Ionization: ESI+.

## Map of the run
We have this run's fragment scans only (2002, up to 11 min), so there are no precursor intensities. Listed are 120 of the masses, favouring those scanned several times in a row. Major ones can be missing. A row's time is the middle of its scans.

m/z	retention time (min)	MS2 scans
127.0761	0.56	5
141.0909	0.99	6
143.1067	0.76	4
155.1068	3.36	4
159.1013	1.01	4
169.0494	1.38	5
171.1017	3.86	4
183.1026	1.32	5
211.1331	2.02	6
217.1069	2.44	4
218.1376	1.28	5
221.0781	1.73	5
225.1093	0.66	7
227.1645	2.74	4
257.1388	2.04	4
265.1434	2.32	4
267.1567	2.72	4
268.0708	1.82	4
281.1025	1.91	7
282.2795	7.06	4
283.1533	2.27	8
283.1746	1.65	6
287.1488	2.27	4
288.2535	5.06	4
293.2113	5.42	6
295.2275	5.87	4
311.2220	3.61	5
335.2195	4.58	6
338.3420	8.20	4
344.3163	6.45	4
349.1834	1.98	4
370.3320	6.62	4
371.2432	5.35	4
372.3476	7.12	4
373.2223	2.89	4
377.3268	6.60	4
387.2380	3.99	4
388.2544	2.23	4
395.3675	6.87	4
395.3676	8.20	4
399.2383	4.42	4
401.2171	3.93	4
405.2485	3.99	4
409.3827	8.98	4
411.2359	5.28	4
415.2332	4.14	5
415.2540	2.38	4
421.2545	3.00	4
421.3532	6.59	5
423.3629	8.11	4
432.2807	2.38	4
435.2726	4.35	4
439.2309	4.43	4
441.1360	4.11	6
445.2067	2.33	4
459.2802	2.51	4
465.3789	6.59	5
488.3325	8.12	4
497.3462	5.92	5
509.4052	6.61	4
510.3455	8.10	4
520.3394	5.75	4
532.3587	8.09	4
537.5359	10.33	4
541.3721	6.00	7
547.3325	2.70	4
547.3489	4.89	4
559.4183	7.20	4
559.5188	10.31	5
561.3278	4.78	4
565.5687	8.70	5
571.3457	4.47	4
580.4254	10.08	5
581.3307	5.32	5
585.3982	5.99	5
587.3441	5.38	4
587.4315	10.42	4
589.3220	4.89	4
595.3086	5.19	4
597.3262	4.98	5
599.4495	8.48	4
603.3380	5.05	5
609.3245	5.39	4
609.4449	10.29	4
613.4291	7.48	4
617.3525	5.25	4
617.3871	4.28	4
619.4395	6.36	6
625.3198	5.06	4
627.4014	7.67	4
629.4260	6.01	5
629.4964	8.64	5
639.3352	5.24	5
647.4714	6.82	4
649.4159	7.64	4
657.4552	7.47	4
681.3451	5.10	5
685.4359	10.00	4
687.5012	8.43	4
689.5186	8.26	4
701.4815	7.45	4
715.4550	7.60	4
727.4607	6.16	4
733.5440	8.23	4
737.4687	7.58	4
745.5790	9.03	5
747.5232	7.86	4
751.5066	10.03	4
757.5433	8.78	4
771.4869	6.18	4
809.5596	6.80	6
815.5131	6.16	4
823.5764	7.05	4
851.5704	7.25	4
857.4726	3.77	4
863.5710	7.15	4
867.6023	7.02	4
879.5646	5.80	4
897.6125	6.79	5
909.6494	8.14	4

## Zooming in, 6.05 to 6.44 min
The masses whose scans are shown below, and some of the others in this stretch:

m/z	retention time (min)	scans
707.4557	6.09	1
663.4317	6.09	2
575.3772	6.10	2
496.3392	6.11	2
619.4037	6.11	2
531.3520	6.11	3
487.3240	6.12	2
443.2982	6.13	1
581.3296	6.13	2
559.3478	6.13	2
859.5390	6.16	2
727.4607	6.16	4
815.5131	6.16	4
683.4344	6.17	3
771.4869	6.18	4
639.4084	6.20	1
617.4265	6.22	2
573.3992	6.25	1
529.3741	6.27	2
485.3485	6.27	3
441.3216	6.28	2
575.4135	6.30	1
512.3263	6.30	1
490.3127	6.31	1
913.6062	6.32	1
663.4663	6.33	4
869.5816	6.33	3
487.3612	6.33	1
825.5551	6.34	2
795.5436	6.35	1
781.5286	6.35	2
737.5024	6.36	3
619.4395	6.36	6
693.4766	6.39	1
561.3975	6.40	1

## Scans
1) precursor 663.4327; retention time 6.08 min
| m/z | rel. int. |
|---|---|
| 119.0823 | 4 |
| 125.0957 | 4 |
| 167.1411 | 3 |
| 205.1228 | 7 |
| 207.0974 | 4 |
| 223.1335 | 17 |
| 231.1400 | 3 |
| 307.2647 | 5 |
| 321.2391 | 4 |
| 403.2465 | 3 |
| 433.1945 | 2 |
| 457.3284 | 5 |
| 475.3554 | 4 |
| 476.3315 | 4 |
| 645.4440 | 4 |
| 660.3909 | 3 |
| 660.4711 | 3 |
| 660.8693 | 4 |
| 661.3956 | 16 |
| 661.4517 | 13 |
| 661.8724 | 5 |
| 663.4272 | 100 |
Not annotated.

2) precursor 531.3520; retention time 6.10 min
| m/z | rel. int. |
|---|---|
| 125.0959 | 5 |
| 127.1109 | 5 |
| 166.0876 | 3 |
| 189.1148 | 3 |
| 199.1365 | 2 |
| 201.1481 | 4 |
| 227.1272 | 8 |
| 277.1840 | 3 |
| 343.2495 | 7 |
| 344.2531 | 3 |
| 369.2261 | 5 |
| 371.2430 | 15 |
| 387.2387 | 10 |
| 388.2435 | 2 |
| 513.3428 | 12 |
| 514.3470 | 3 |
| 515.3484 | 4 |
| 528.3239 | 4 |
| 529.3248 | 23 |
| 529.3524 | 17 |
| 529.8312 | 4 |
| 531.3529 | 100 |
Mass differences fit H2O to 513.3428. Small ions: 125.0959 C8H13O+.

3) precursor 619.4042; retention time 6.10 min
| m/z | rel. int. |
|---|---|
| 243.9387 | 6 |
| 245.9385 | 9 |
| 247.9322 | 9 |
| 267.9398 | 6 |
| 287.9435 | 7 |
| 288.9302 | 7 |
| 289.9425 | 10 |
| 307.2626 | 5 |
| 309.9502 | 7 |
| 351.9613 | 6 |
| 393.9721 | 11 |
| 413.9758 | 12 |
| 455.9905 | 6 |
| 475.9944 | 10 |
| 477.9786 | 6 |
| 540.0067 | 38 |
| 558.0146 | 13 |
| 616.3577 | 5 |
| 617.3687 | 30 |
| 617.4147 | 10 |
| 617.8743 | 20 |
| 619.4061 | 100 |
Ion formula probably C30H60NaO11+. A better scan would help confirm this. Much of the strong signal is not assigned to this ion.

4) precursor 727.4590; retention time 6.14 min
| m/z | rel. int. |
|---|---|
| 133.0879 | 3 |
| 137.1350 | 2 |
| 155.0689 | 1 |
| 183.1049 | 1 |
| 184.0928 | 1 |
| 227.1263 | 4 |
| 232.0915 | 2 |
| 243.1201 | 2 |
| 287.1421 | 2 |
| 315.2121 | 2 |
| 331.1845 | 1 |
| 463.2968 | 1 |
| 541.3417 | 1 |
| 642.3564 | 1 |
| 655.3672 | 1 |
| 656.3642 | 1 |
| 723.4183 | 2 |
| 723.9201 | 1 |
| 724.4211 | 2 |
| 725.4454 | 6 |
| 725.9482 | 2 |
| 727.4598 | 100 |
Ion formula probably C37H68NaO12+. Another ion of the same compound would help confirm this.

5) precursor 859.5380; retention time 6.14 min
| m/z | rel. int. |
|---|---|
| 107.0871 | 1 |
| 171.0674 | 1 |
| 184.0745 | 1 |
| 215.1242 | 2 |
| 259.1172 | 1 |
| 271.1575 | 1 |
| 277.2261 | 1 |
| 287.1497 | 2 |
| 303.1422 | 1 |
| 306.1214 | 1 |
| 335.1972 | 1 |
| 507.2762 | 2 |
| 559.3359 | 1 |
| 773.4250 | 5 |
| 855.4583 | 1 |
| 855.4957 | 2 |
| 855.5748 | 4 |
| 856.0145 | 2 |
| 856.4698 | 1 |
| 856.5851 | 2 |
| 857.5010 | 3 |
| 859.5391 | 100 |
Ion formula probably C43H80NaO15+. A better scan would help confirm this.

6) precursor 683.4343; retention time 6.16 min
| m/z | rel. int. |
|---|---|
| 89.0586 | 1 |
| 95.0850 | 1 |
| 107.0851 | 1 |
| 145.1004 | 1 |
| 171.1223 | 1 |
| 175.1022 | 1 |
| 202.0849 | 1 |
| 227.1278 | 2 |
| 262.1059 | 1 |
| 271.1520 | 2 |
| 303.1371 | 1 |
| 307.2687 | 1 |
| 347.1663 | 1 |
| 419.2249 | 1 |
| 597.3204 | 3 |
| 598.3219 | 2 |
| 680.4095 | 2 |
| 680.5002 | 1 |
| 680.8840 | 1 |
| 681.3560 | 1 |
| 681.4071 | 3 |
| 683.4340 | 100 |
Ion formula probably C37H63O11+. A better scan would help confirm this.

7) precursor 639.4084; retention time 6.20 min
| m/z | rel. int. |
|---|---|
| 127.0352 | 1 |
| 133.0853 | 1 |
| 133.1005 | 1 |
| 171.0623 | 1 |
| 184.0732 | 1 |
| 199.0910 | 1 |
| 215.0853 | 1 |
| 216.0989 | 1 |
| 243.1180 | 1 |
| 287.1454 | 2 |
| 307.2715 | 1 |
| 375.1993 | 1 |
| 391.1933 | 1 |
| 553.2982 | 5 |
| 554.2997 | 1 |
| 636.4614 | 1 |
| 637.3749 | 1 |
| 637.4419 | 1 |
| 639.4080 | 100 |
Ion C33H60NaO10+, likely [M+Na]+ of C33H60O10; structure open. Estimated probability 0.86.
Annotated peaks: 639.4080 = C33H60NaO10+ (precursor); 553.2982 = C27H46NaO10+ (loss of C6H14); 391.1933 = C16H32NaO9+; 375.1993 = C16H32NaO8+; 243.1180 = C19H15+; 215.0853 = C17H11+; 171.0623 = C6H12NaO4+; 133.1005 = C10H13+; 133.0853 = C6H13O3+

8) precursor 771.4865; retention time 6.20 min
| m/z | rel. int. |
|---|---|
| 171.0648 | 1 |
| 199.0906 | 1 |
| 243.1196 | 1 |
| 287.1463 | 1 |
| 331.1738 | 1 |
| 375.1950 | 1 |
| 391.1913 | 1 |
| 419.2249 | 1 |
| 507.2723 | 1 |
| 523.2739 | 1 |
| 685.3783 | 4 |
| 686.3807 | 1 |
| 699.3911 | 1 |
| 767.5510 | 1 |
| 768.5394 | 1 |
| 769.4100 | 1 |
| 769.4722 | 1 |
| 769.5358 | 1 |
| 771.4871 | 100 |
Ion formula probably C41H71O13+. A better scan would help confirm this.

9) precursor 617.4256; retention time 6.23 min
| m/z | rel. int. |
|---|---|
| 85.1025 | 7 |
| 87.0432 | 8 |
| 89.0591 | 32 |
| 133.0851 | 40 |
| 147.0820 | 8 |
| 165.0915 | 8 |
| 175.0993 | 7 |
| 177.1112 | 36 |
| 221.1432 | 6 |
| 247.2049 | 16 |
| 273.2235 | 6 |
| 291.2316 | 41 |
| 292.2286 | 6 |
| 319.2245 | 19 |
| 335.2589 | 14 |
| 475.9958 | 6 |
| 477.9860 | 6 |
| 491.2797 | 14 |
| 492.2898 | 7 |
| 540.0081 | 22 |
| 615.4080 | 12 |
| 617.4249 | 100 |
Comes out with scan 7, and the two masses fit one molecule, C33H60O10, as [M+Na]+ there and [M+H]+ here. So this ion is probably C33H61O10+.

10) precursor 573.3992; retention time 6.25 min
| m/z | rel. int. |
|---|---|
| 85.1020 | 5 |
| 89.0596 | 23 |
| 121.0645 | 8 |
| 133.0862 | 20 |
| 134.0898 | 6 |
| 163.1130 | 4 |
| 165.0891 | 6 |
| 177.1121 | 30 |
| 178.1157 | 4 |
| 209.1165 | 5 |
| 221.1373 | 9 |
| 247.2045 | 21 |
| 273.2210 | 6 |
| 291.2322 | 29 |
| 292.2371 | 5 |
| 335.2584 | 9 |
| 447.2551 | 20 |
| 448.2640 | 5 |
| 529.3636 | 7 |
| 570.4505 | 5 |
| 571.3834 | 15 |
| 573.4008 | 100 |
Ion C31H57O9+, likely [M+H]+ of C31H56O9; structure open. Estimated probability 0.78.
Annotated peaks: 573.4008 = C31H57O9+ (precursor); 335.2584 = C21H35O3+; 291.2322 = C19H31O2+; 273.2210 = C19H29O+; 209.1165 = C12H17O3+; 121.0645 = C8H9O+; 85.1020 = C6H13+
Possible structures for C31H56O9 [M+H]+ (probability): CCCCCCC(C)(C)c1ccc(OCCOCCOCCOCCOCCOCCOCCOCCO)cc1, p=0.18; CCCCCCCCCc1ccc(OCCOCCOCCOCCOCCOCCOCCOCCO)cc1, p=0.15; other, p=0.67

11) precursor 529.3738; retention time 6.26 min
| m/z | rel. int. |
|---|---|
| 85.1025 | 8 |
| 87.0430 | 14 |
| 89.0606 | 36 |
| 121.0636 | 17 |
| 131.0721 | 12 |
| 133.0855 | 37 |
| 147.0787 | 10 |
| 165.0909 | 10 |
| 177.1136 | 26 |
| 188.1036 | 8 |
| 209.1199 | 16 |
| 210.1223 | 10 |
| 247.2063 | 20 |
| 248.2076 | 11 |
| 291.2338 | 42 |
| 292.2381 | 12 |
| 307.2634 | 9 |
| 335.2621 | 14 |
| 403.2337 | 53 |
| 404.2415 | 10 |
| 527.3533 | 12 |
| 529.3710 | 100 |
Composition C29H53O8+; not identified further. Another ion of the same compound would help confirm this.

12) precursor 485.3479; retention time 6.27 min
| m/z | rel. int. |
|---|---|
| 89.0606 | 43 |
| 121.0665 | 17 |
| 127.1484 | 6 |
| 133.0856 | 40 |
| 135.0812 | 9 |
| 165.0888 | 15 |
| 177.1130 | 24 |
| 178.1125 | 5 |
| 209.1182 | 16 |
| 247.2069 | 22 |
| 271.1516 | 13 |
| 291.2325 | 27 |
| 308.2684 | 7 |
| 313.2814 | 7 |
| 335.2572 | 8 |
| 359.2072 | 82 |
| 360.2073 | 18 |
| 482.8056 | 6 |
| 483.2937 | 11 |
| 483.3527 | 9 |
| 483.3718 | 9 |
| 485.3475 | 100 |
Ion formula probably C27H49O7+. A better scan would help confirm this. Estimated probability 0.81.
Annotated peaks: 485.3475 = C27H49O7+ (precursor); 359.2072 = C18H31O7+; 335.2572 = C21H35O3+; 291.2325 = C19H31O2+; 209.1182 = C12H17O3+; 135.0812 = C9H11O+; 127.1484 = C9H19+
Possible structures for C27H48O7 [M+H]+ (probability): CCCCCCCCCc1ccc(OCCOCCOCCOCCOCCOCCO)cc1, p=0.22; CCCCCCCCCOCCOCCOCCOCCOCCOCCOc1ccccc1, p=0.05; CCCCCCCCCc1ccccc1OCCOCCOCCOCCOCCOCCO, p=0.04; CCCCCCC(C)(C)c1ccc(OCCOCCOCCOCCOCCOCCO)cc1, p=0.04; CCCCCC(C)(CC)c1ccc(OCCOCCOCCOCCOCCOCCO)cc1, p=0.04; other, p=0.61

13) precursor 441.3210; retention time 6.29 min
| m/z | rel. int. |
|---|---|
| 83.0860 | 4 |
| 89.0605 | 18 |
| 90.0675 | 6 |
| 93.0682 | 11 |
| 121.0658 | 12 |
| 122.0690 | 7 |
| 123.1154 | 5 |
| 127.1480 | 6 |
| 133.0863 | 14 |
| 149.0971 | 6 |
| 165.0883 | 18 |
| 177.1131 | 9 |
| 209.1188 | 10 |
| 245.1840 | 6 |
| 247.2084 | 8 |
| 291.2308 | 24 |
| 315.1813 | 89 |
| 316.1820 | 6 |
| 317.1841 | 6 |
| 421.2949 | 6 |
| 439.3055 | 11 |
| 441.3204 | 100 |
Ion formula probably C25H45O6+. A better scan would help confirm this. Estimated probability 0.73.
Annotated peaks: 441.3204 = C25H45O6+ (precursor); 315.1813 = C16H27O6+; 149.0971 = C10H13O+; 127.1480 = C9H19+; 121.0658 = C8H9O+; 83.0860 = C6H11+
Possible structures for C25H44O6 [M+H]+ (probability): CCCCCCCCCc1ccc(OCCOCCOCCOCCOCCO)cc1, p=0.24; CCCCCCCCCc1ccccc1OCCOCCOCCOCCOCCO, p=0.03; other, p=0.73

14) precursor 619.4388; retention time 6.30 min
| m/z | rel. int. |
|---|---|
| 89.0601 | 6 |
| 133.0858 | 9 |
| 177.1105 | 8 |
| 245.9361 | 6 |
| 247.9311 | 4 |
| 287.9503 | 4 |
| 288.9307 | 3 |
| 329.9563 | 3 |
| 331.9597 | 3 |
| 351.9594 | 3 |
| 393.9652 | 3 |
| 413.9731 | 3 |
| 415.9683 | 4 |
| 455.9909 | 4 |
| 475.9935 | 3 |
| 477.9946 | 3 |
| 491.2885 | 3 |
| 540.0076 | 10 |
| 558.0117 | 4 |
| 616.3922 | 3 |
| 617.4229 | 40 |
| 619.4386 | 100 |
Ion formula probably C31H64NaO10+. Another ion of the same compound would help confirm this.

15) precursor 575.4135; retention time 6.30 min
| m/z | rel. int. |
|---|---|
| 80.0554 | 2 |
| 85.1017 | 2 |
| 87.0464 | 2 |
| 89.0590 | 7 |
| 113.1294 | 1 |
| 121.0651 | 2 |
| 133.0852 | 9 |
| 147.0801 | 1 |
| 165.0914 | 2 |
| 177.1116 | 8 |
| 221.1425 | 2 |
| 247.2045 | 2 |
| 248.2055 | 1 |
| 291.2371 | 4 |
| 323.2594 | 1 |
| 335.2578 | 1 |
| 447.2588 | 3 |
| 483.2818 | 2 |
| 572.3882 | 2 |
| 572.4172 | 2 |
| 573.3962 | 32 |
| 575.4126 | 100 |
Composition C29H60NaO9+; not identified further. Another ion of the same compound would help confirm this.

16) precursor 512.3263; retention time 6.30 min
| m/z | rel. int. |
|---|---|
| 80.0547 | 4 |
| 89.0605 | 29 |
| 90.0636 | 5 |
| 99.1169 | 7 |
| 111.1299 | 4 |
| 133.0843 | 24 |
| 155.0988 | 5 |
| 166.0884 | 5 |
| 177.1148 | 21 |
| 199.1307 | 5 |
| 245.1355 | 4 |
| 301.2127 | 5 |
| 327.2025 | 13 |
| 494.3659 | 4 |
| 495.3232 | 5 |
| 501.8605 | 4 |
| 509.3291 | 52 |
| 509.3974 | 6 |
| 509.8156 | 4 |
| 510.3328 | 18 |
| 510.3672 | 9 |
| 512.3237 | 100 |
Small ions: 99.1169 C7H15+.

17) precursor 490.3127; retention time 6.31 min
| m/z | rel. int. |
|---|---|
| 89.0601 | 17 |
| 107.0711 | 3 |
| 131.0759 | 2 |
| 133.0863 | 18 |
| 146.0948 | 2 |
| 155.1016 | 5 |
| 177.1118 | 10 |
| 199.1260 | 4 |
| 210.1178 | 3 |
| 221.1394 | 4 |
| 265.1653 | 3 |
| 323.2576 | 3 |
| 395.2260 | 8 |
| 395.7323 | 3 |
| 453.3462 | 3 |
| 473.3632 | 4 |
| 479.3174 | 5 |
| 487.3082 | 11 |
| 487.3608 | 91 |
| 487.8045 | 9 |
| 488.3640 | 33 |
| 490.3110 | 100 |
Small ions: 133.0863 C6H13O3+, 89.0601 C4H9O2+.

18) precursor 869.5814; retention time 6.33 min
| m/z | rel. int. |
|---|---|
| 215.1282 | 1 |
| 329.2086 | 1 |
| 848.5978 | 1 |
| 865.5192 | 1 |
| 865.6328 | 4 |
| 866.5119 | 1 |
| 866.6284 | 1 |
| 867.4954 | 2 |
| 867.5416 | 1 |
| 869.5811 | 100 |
Ion formula probably C42H86NaO16+. Another ion of the same compound would help confirm this.

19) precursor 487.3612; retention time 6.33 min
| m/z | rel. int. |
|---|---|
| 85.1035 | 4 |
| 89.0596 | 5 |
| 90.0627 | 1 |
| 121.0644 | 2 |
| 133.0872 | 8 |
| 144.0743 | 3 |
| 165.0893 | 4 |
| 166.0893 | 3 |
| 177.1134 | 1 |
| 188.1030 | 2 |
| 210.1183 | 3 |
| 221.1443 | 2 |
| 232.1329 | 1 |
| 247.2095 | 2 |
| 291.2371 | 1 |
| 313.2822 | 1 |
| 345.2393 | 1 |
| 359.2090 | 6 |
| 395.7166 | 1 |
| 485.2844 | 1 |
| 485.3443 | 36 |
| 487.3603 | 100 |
Ion formula probably C25H52NaO7+. Another ion of the same compound would help confirm this.

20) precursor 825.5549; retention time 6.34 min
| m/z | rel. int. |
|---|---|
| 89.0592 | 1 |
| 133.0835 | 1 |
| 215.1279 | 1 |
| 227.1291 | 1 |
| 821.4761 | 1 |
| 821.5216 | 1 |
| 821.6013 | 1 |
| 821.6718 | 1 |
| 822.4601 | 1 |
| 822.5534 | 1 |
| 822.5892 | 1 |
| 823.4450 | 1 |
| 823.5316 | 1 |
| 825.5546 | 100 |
Ion formula probably C40H82NaO15+. Another ion of the same compound would help confirm this.

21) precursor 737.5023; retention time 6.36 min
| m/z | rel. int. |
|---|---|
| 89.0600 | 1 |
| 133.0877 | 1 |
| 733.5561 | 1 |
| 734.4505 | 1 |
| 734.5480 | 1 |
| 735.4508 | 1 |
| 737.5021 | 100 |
Ion formula probably C36H74NaO13+. A better scan would help confirm this.

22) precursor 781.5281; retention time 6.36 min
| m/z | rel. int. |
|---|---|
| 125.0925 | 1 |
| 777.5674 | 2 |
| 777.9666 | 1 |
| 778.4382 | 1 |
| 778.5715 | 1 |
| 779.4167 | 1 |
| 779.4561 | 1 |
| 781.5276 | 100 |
Ion formula probably C38H78NaO14+. Another ion of the same compound would help confirm this.

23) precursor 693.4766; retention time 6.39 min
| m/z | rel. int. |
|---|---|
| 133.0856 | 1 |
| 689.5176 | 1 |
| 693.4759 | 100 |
Tentatively CCCCCCCCCCCCOCCOCCOCCOCCOCCOCCOCCOCCOCCOCCOCCO or a related isomer (C34H70O12, [M+Na]+). Another ion of the same compound would help confirm this. Estimated probability 0.51.
Annotated peaks: 693.4759 = C34H70NaO12+ (precursor); 133.0856 = C6H13O3+

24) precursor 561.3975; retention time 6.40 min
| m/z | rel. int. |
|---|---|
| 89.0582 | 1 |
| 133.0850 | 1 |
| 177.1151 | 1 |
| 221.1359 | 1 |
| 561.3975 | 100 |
Ion formula probably C28H58NaO9+. A better scan would help confirm this.

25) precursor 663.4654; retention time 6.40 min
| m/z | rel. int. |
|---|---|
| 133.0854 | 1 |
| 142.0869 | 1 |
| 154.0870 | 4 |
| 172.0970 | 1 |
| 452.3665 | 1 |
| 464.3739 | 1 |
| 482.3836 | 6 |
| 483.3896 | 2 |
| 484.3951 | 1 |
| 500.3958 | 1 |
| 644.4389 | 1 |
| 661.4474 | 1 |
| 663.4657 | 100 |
Composition C33H68NaO11+; not identified further. Another ion of the same compound would help confirm this.

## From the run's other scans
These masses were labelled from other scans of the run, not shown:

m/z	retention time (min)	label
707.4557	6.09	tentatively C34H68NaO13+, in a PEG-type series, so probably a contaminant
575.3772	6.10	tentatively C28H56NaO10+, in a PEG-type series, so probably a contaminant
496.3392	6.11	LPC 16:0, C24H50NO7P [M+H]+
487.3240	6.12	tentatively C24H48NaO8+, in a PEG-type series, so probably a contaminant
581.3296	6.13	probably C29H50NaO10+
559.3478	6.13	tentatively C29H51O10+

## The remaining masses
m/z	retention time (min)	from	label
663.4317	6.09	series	likely an ethoxylated polymer, one of a series 44.026 Da apart in neutral mass
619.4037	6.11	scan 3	tentatively C30H60NaO11+ (the spectrum may be mixed), in a PEG-type series, so probably a contaminant
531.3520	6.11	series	likely an ethoxylated polymer, one of a series 44.026 Da apart in neutral mass
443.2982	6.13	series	likely an ethoxylated polymer, one of a series 44.026 Da apart in neutral mass
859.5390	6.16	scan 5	tentatively C43H80NaO15+, in a PEG-type series, so probably a contaminant
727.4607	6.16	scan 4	tentatively C37H68NaO12+, in a PEG-type series, so probably a contaminant
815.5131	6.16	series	likely an ethoxylated polymer, one of a series 44.026 Da apart in neutral mass
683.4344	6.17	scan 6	tentatively C37H63O11+, in a PEG-type series, so probably a contaminant
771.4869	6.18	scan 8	tentatively C41H71O13+, in a PEG-type series, so probably a contaminant
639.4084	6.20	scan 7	probably C33H60O10 [M+Na]+, in a PEG-type series, so probably a contaminant
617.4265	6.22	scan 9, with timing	probably [M+H]+ of the molecule that gives 639.4084 (C33H60O10), in a PEG-type series, so probably a contaminant
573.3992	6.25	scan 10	probably C31H56O9 [M+H]+, in a PEG-type series, so probably a contaminant
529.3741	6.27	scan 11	probably C29H53O8+, in a PEG-type series, so probably a contaminant
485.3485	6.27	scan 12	tentatively C27H49O7+, in a PEG-type series, so probably a contaminant
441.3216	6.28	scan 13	tentatively C25H45O6+, in a PEG-type series, so probably a contaminant
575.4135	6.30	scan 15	probably C29H60NaO9+
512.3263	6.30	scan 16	unassigned
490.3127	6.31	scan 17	unassigned
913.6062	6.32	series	likely an ethoxylated polymer, one of a series 44.026 Da apart in neutral mass
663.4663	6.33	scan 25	probably C33H68NaO11+
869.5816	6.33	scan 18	tentatively C42H86NaO16+, in a PEG-type series, so probably a contaminant
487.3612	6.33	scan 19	tentatively C25H52NaO7+
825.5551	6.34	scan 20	tentatively C40H82NaO15+, in a PEG-type series, so probably a contaminant
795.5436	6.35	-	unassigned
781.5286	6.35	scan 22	tentatively C38H78NaO14+, in a PEG-type series, so probably a contaminant
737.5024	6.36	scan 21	tentatively C36H74NaO13+, in a PEG-type series, so probably a contaminant
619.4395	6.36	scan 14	tentatively C31H64NaO10+
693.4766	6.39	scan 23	tentatively CCCCCCCCCCCCOCCOCCOCCOCCOCCOCCOCCOCCOCCOCCOCCO or an isomer, C34H70O12 [M+Na]+, usually a lab contaminant
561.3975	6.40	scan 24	tentatively C28H58NaO9+

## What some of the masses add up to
- At 6.20 min, 2 masses probably come from one molecule, C33H60O10, in a PEG-type series, so probably a contaminant: 639.4084 [M+Na]+ and 617.4265 [M+H]+.